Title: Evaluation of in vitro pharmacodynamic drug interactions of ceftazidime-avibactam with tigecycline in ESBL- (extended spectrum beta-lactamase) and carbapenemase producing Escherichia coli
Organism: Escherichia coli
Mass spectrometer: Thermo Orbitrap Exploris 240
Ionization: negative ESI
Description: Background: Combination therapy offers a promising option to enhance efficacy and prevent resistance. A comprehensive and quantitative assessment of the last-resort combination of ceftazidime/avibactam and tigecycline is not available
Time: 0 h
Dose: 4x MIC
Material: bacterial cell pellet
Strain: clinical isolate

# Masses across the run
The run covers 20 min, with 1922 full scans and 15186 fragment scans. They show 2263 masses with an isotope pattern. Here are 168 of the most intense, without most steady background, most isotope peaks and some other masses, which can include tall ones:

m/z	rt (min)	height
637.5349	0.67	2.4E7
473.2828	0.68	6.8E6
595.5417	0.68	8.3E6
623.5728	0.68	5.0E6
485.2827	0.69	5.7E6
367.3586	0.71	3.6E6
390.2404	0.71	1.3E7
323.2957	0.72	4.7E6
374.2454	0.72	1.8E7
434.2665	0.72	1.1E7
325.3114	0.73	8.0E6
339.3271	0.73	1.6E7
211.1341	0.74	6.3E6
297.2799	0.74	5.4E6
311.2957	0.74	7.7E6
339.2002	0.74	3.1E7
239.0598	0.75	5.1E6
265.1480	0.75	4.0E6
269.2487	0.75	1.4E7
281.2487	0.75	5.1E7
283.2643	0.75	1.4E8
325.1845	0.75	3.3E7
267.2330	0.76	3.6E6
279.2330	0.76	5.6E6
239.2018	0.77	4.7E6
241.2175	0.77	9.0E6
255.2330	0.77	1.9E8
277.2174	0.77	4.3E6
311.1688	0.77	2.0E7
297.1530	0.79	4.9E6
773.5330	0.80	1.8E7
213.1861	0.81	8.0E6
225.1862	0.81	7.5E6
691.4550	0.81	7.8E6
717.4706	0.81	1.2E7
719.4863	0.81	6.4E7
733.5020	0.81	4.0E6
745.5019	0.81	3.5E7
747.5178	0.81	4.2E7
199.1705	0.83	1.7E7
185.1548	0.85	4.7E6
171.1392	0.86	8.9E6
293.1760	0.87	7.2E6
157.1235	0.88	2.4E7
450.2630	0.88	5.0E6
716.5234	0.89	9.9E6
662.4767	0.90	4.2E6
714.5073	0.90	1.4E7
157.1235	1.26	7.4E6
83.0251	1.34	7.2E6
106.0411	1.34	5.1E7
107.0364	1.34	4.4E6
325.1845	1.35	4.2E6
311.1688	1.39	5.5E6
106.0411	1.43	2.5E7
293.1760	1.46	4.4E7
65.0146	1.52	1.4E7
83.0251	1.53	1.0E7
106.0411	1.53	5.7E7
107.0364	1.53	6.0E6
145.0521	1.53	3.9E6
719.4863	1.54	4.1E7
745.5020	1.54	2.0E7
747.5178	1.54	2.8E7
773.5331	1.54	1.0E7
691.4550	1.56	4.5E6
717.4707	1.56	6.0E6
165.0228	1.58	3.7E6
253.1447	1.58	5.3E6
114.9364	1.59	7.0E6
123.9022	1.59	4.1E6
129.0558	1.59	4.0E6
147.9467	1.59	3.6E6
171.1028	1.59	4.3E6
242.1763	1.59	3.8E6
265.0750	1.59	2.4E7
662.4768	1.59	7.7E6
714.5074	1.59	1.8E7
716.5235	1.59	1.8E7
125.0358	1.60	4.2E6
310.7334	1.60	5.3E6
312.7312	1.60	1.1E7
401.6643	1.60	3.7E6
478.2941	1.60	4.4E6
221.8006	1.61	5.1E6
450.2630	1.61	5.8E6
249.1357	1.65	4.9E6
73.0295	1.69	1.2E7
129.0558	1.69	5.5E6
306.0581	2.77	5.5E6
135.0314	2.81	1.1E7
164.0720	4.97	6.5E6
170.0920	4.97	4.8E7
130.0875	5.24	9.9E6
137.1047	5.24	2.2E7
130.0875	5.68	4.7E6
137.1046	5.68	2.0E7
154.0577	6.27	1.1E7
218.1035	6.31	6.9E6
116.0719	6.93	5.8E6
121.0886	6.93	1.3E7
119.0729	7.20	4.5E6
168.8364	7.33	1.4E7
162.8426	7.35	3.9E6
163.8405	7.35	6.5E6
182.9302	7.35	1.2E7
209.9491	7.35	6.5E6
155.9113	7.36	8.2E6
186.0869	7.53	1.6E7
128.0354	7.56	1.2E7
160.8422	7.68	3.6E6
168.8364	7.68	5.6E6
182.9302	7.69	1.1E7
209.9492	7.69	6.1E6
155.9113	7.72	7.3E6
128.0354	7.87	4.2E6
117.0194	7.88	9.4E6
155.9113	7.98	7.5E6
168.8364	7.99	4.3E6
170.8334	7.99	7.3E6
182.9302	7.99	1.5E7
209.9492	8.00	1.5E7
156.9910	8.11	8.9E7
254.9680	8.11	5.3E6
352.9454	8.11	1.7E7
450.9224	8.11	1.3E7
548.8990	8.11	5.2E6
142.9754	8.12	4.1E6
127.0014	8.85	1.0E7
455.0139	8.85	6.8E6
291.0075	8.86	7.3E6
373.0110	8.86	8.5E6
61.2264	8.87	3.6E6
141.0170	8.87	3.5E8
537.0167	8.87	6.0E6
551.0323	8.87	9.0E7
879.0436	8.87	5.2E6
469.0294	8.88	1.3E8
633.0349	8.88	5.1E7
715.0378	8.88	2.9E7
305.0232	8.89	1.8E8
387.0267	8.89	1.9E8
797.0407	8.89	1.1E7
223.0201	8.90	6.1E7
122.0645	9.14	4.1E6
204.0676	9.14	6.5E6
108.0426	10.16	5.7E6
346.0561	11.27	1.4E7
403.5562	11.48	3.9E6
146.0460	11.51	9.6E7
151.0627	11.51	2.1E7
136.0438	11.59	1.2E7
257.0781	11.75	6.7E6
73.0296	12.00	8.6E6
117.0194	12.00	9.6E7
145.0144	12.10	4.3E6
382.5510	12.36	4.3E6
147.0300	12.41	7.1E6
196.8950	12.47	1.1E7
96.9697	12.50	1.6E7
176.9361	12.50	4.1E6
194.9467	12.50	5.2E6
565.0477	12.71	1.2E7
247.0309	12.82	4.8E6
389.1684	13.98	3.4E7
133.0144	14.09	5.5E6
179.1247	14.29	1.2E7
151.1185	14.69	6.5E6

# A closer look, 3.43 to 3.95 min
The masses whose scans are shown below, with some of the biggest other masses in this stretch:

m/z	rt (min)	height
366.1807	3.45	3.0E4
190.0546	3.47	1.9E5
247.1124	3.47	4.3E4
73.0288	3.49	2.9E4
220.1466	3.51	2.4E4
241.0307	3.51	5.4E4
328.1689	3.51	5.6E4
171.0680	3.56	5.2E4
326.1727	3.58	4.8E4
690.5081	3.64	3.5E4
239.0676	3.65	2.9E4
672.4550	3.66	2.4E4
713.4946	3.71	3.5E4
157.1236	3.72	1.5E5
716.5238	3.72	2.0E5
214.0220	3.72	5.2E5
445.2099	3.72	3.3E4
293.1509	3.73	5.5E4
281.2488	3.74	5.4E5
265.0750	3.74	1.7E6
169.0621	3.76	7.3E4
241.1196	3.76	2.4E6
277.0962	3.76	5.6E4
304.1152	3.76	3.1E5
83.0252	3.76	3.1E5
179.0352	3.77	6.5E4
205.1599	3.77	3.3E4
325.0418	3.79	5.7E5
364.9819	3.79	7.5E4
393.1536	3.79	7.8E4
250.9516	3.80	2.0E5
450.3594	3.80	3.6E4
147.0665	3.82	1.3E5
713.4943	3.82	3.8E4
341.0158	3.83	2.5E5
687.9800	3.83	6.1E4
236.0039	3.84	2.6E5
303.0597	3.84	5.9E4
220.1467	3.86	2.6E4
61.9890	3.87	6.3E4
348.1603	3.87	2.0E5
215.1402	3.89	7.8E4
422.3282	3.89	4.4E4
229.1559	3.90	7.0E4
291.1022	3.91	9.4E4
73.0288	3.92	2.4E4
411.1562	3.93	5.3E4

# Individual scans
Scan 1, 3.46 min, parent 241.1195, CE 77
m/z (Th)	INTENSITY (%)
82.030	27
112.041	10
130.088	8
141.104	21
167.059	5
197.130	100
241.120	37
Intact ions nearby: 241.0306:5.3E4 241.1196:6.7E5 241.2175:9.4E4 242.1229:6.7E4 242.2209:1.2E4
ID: Ion C11H17N2O4-, likely [M-H]- of C11H18N2O4; structure open. (p = 0.99). Likely class: Carboxylic acids and derivatives.
Possible structures for C11H18N2O4 [M-H]- (probability): Pyroglutamylleucine, CC(C)CC(NC(=O)C1CCC(=O)N1)C(=O)O, p=41%; PyroglutamylIsoleucine, CCC(C)C(NC(=O)C1CCC(=O)N1)C(=O)O, p=28%; 2-[(5-oxopyrrolidine-2-carbonyl)amino]hexanoic acid, CCCCC(NC(=O)C1CCC(=O)N1)C(=O)O, p=5%; something else, p=26%
Peak assignments: m/z 82.030 C4H4NO- (loss of C7H13NO3); m/z 112.041 C5H6NO2- (loss of C6H11NO2); m/z 130.088 C6H12NO2- (loss of C5H5NO2); m/z 141.104 C7H13N2O- (loss of C4H4O3); m/z 197.130 C10H17N2O2- (loss of CO2); m/z 241.120 C11H17N2O4- (precursor)

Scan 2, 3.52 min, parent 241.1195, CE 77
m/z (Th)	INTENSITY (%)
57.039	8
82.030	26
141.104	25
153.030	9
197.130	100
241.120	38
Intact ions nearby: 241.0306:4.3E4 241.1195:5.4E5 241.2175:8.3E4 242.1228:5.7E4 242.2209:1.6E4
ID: Ion C11H17N2O4-, likely [M-H]- of C11H18N2O4; structure open. (p = 0.99). Likely class: Carboxylic acids and derivatives.
Possible structures for C11H18N2O4 [M-H]- (probability): Pyroglutamylleucine, CC(C)CC(NC(=O)C1CCC(=O)N1)C(=O)O, p=25%; PyroglutamylIsoleucine, CCC(C)C(NC(=O)C1CCC(=O)N1)C(=O)O, p=8%; something else, p=67%
Peak assignments: m/z 82.030 C4H4NO- (loss of C7H13NO3); m/z 141.104 C7H13N2O- (loss of C4H4O3); m/z 153.030 C6H5N2O3- (loss of C5H12O); m/z 197.130 C10H17N2O2- (loss of CO2); m/z 241.120 C11H17N2O4- (precursor)

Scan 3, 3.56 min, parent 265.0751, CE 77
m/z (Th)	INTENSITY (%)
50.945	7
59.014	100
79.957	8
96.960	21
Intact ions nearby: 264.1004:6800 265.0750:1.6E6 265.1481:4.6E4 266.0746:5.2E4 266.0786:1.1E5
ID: Ion C10H17O6S-, likely [M-H]- of C10H18O6S; structure open. A better scan would help confirm this. (p = 0.78).
Peak assignments: m/z 59.014 C2H3O2-; m/z 96.960 HO4S- (loss of C10H16O2)

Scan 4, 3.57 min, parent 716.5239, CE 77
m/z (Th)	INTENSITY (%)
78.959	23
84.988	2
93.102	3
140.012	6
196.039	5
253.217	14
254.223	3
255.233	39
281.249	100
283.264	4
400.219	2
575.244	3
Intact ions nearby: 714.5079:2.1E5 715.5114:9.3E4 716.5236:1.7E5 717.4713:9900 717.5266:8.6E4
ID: Fragments are those of a phosphatidylethanolamine. Mass fits PE 16:0_18:1, C39H76NO8P, as [M-H]-. Double-bond positions are not determined.
Peak assignments: m/z 78.959 O3P-; m/z 140.012 C2H7NO4P-; m/z 196.039 C5H11NO5P-; m/z 253.217 C16H29O2-; m/z 255.233 C16H31O2-; m/z 281.249 C18H33O2-

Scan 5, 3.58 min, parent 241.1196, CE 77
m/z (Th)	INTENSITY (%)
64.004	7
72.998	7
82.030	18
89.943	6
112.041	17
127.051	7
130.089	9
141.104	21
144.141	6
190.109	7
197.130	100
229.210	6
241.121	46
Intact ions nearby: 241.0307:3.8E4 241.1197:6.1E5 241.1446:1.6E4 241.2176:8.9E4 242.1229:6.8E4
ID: Ion C11H17N2O4-, likely [M-H]- of C11H18N2O4; structure open. (p = 0.97). Likely class: Carboxylic acids and derivatives.
Possible structures for C11H18N2O4 [M-H]- (probability): Pyroglutamylleucine, CC(C)CC(NC(=O)C1CCC(=O)N1)C(=O)O, p=41%; PyroglutamylIsoleucine, CCC(C)C(NC(=O)C1CCC(=O)N1)C(=O)O, p=28%; 2-[(5-oxopyrrolidine-2-carbonyl)amino]hexanoic acid, CCCCC(NC(=O)C1CCC(=O)N1)C(=O)O, p=5%; something else, p=26%
Peak assignments: m/z 82.030 C4H4NO- (loss of C7H13NO3); m/z 112.041 C5H6NO2- (loss of C6H11NO2); m/z 127.051 C5H7N2O2- (loss of C6H10O2); m/z 141.104 C7H13N2O- (loss of C4H4O3); m/z 197.130 C10H17N2O2- (loss of CO2); m/z 241.121 C11H17N2O4- (precursor)

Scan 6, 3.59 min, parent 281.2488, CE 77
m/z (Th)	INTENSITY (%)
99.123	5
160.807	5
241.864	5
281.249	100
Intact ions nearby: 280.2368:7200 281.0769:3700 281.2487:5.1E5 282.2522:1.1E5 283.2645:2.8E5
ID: Composition C18H33O2-; not identified further. Possibly formed in the source.

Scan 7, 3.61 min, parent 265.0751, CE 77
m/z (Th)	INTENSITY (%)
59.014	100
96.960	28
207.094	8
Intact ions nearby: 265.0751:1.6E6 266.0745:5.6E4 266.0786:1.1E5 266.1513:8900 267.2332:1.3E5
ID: Ion C10H17O6S-, likely [M-H]- of C10H18O6S; structure open. (p = 0.71).
Peak assignments: m/z 59.014 C2H3O2-; m/z 96.960 HO4S- (loss of C10H16O2)

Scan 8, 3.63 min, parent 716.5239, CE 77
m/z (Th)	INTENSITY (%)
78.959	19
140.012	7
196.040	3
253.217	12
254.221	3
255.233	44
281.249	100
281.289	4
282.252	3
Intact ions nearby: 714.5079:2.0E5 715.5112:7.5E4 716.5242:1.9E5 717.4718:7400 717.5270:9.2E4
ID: Fragments are those of a phosphatidylethanolamine. Mass fits PE 16:0_18:1, C39H76NO8P, as [M-H]-.
Peak assignments: m/z 78.959 O3P-; m/z 140.012 C2H7NO4P-; m/z 253.217 C16H29O2-; m/z 255.233 C16H31O2-; m/z 281.249 C18H33O2-

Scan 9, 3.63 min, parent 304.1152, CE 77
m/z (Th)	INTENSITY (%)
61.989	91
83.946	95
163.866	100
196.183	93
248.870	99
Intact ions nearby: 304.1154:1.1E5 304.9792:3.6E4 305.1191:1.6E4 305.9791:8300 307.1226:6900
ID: Appears at about the same time as scan 1, and the two masses fit one molecule, C11H18N2O4, as [M-H]- there and [M+NO3]- here. That would make the ion C11H18N3O7-.

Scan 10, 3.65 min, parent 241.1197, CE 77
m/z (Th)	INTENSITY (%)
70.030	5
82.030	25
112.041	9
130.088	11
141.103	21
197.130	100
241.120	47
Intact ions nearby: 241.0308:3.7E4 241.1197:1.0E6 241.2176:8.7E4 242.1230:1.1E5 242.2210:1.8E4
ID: Ion C11H17N2O4-, likely [M-H]- of C11H18N2O4; structure open. (p = 1.00). Likely class: Carboxylic acids and derivatives.
Possible structures for C11H18N2O4 [M-H]- (probability): Pyroglutamylleucine, CC(C)CC(NC(=O)C1CCC(=O)N1)C(=O)O, p=41%; PyroglutamylIsoleucine, CCC(C)C(NC(=O)C1CCC(=O)N1)C(=O)O, p=28%; 2-[(5-oxopyrrolidine-2-carbonyl)amino]hexanoic acid, CCCCC(NC(=O)C1CCC(=O)N1)C(=O)O, p=5%; something else, p=26%
Peak assignments: m/z 70.030 C3H4NO- (loss of C8H13NO3); m/z 82.030 C4H4NO- (loss of C7H13NO3); m/z 112.041 C5H6NO2- (loss of C6H11NO2); m/z 130.088 C6H12NO2- (loss of C5H5NO2); m/z 141.103 C7H13N2O- (loss of C4H4O3); m/z 197.130 C10H17N2O2- (loss of CO2); m/z 241.120 C11H17N2O4- (precursor)

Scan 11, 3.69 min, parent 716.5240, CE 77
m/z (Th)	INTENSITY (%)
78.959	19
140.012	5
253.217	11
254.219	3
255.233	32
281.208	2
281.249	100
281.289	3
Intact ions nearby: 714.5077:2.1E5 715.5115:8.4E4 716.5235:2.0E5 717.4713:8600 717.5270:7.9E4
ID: Fragments are those of a phosphatidylethanolamine. Mass fits PE 16:0_18:1, C39H76NO8P, as [M-H]-.
Peak assignments: m/z 78.959 O3P-; m/z 140.012 C2H7NO4P-; m/z 253.217 C16H29O2-; m/z 255.233 C16H31O2-; m/z 281.249 C18H33O2-

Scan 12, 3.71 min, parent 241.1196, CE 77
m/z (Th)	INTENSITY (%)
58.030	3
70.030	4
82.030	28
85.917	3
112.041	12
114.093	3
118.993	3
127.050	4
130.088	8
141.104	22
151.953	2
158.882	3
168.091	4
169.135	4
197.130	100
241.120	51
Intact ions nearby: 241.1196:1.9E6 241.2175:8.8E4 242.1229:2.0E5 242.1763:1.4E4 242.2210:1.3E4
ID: Ion C11H17N2O4-, likely [M-H]- of C11H18N2O4; structure open. (p = 0.98). Likely class: Carboxylic acids and derivatives.
Possible structures for C11H18N2O4 [M-H]- (probability): Pyroglutamylleucine, CC(C)CC(NC(=O)C1CCC(=O)N1)C(=O)O, p=41%; PyroglutamylIsoleucine, CCC(C)C(NC(=O)C1CCC(=O)N1)C(=O)O, p=28%; 2-[(5-oxopyrrolidine-2-carbonyl)amino]hexanoic acid, CCCCC(NC(=O)C1CCC(=O)N1)C(=O)O, p=5%; something else, p=26%
Peak assignments: m/z 82.030 C4H4NO- (loss of C7H13NO3); m/z 112.041 C5H6NO2- (loss of C6H11NO2); m/z 130.088 C6H12NO2- (loss of C5H5NO2); m/z 141.104 C7H13N2O- (loss of C4H4O3); m/z 197.130 C10H17N2O2- (loss of CO2); m/z 241.120 C11H17N2O4- (precursor)

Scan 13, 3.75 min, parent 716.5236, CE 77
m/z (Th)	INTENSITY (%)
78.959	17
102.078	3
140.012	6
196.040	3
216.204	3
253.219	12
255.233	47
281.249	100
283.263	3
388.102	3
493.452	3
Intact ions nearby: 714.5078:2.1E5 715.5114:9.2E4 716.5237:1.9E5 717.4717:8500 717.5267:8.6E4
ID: The fragments point to phosphatidylethanolamine: PE 16:0_18:1, C39H76NO8P, [M-H]-. Double-bond positions are not determined.
Peak assignments: m/z 78.959 O3P-; m/z 140.012 C2H7NO4P-; m/z 253.219 C16H29O2-; m/z 255.233 C16H31O2-; m/z 281.249 C18H33O2-

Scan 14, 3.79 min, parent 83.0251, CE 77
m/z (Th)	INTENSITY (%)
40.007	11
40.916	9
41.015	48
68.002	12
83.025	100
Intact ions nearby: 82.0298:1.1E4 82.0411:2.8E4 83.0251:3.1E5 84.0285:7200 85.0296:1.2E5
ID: Ion C3H3N2O-, likely [M-H]- of C3H4N2O; structure open. (p = 0.98).
Possible structures for C3H4N2O [M-H]- (probability): N-cyanoacetamide, CC(=O)NC#N, p=43%; something else, p=57%
Peak assignments: m/z 68.002 C2N2O-•; m/z 83.025 C3H3N2O- (precursor)

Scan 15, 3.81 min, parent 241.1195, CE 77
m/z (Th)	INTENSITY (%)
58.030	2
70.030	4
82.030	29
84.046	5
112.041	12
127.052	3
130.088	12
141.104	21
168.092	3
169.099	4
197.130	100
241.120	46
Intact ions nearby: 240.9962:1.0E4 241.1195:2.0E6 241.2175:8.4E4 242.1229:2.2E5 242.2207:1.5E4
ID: Ion C11H17N2O4-, likely [M-H]- of C11H18N2O4; structure open. (p = 1.00). Likely class: Carboxylic acids and derivatives.
Possible structures for C11H18N2O4 [M-H]- (probability): Pyroglutamylleucine, CC(C)CC(NC(=O)C1CCC(=O)N1)C(=O)O, p=41%; PyroglutamylIsoleucine, CCC(C)C(NC(=O)C1CCC(=O)N1)C(=O)O, p=28%; 2-[(5-oxopyrrolidine-2-carbonyl)amino]hexanoic acid, CCCCC(NC(=O)C1CCC(=O)N1)C(=O)O, p=5%; something else, p=26%
Peak assignments: m/z 82.030 C4H4NO- (loss of C7H13NO3); m/z 84.046 C4H6NO- (loss of C7H11NO3); m/z 112.041 C5H6NO2- (loss of C6H11NO2); m/z 130.088 C6H12NO2- (loss of C5H5NO2); m/z 141.104 C7H13N2O- (loss of C4H4O3); m/z 197.130 C10H17N2O2- (loss of CO2); m/z 241.120 C11H17N2O4- (precursor)

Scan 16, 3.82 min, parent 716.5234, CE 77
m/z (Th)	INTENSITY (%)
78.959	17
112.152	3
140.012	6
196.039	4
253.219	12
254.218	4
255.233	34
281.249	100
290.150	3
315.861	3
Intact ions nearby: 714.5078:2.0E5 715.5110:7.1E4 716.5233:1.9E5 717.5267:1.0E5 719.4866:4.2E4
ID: The fragments point to phosphatidylethanolamine: PE 16:0_18:1, C39H76NO8P, [M-H]-.
Peak assignments: m/z 78.959 O3P-; m/z 140.012 C2H7NO4P-; m/z 255.233 C16H31O2-; m/z 281.249 C18H33O2-

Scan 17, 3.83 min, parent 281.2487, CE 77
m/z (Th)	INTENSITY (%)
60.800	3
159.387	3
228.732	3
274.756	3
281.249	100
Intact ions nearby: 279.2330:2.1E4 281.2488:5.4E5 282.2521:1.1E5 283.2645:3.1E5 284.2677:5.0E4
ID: Composition C18H33O2-; not identified further. A better scan would help confirm this.

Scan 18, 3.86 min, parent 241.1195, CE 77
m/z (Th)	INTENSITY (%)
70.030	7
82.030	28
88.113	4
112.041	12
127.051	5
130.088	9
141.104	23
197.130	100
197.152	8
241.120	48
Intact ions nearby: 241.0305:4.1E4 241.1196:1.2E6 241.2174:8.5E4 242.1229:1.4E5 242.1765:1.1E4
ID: Ion C11H17N2O4-, likely [M-H]- of C11H18N2O4; structure open. (p = 0.99). Likely class: Carboxylic acids and derivatives.
Possible structures for C11H18N2O4 [M-H]- (probability): Pyroglutamylleucine, CC(C)CC(NC(=O)C1CCC(=O)N1)C(=O)O, p=41%; PyroglutamylIsoleucine, CCC(C)C(NC(=O)C1CCC(=O)N1)C(=O)O, p=28%; 2-[(5-oxopyrrolidine-2-carbonyl)amino]hexanoic acid, CCCCC(NC(=O)C1CCC(=O)N1)C(=O)O, p=5%; something else, p=26%
Peak assignments: m/z 70.030 C3H4NO- (loss of C8H13NO3); m/z 82.030 C4H4NO- (loss of C7H13NO3); m/z 88.113 C5H14N- (loss of C6H3NO4); m/z 112.041 C5H6NO2- (loss of C6H11NO2); m/z 127.051 C5H7N2O2- (loss of C6H10O2); m/z 130.088 C6H12NO2- (loss of C5H5NO2); m/z 141.104 C7H13N2O- (loss of C4H4O3); m/z 197.130 C10H17N2O2- (loss of CO2); m/z 241.120 C11H17N2O4- (precursor)

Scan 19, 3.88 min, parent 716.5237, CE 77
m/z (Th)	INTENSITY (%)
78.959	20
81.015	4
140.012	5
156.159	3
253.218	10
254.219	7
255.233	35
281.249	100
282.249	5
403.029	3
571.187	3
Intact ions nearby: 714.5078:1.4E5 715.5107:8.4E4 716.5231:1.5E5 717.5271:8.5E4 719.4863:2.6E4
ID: Lipid: PE 16:0_18:1 (C39H76NO8P, [M-H]-).
Peak assignments: m/z 78.959 O3P-; m/z 140.012 C2H7NO4P-; m/z 253.218 C16H29O2-; m/z 255.233 C16H31O2-; m/z 281.249 C18H33O2-

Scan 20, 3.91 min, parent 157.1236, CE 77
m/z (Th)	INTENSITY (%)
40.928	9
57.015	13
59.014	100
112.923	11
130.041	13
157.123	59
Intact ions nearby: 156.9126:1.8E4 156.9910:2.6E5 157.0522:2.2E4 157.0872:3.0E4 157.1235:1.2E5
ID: Ion C9H17O2-, likely [M-H]- of C9H18O2; structure open. (p = 0.97).
Possible structures for C9H18O2 [M-H]- (probability): 3,5,5-trimethyl-hexanoic acid, CC(CC(=O)O)CC(C)(C)C, p=33%; Heptyl acetate, CCCCCCCOC(C)=O, p=3%; something else, p=64%
Peak assignments: m/z 59.014 C2H3O2- (loss of C7H14); m/z 157.123 C9H17O2- (precursor)

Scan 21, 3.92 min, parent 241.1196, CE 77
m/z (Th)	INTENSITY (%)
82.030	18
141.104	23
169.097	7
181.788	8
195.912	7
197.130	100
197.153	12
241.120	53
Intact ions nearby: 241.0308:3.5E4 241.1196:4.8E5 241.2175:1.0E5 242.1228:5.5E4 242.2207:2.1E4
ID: Ion C11H17N2O4-, likely [M-H]- of C11H18N2O4; structure open. (p = 0.94).
Possible structures for C11H18N2O4 [M-H]- (probability): Pyroglutamylleucine, CC(C)CC(NC(=O)C1CCC(=O)N1)C(=O)O, p=18%; PyroglutamylIsoleucine, CCC(C)C(NC(=O)C1CCC(=O)N1)C(=O)O, p=10%; something else, p=72%
Peak assignments: m/z 82.030 C4H4NO- (loss of C7H13NO3); m/z 141.104 C7H13N2O- (loss of C4H4O3); m/z 197.130 C10H17N2O2- (loss of CO2); m/z 241.120 C11H17N2O4- (precursor)

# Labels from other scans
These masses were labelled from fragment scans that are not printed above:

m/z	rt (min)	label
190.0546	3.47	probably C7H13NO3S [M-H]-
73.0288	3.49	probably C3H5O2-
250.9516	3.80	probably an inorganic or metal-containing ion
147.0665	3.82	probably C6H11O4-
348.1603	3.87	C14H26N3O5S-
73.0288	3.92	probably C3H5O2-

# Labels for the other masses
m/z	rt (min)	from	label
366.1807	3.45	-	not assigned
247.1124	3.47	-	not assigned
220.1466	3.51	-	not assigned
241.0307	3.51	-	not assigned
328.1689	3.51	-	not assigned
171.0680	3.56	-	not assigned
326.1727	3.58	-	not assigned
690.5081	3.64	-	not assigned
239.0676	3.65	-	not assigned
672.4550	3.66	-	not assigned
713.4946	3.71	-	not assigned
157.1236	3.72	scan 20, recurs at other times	probably C9H18O2 [M-H]- (perhaps background, or a peak's tail)
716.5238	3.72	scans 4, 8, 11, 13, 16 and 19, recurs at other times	PE 16:0_18:1, C39H76NO8P [M-H]- (perhaps background, or a peak's tail)
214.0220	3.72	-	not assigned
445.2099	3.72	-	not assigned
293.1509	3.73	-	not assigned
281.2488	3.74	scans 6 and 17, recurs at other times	probably C18H33O2- (perhaps background, or a peak's tail)
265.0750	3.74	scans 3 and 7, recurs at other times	probably C10H18O6S [M-H]- (perhaps background, or a peak's tail)
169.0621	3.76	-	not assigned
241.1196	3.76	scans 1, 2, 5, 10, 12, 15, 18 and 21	probably C11H18N2O4 [M-H]-
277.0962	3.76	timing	probably [M+Cl]- of the molecule that gives 241.1196 (C11H18N2O4)
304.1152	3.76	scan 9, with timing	probably [M+NO3]- of the molecule that gives 241.1196 (C11H18N2O4)
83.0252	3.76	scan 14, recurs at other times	probably C3H4N2O [M-H]- (perhaps background, or a peak's tail)
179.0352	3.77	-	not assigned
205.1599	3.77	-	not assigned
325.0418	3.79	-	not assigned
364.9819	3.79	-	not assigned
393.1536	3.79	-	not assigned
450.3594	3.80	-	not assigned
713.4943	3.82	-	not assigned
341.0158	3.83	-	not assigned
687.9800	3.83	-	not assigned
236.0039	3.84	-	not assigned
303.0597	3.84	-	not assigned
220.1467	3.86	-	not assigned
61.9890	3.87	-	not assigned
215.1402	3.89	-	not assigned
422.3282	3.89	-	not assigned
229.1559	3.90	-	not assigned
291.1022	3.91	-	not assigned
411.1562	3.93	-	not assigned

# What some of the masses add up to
- At 3.76 min, 3 masses probably come from one molecule, C11H18N2O4: 241.1196 [M-H]-, 277.0962 [M+Cl]- and 304.1152 [M+NO3]-.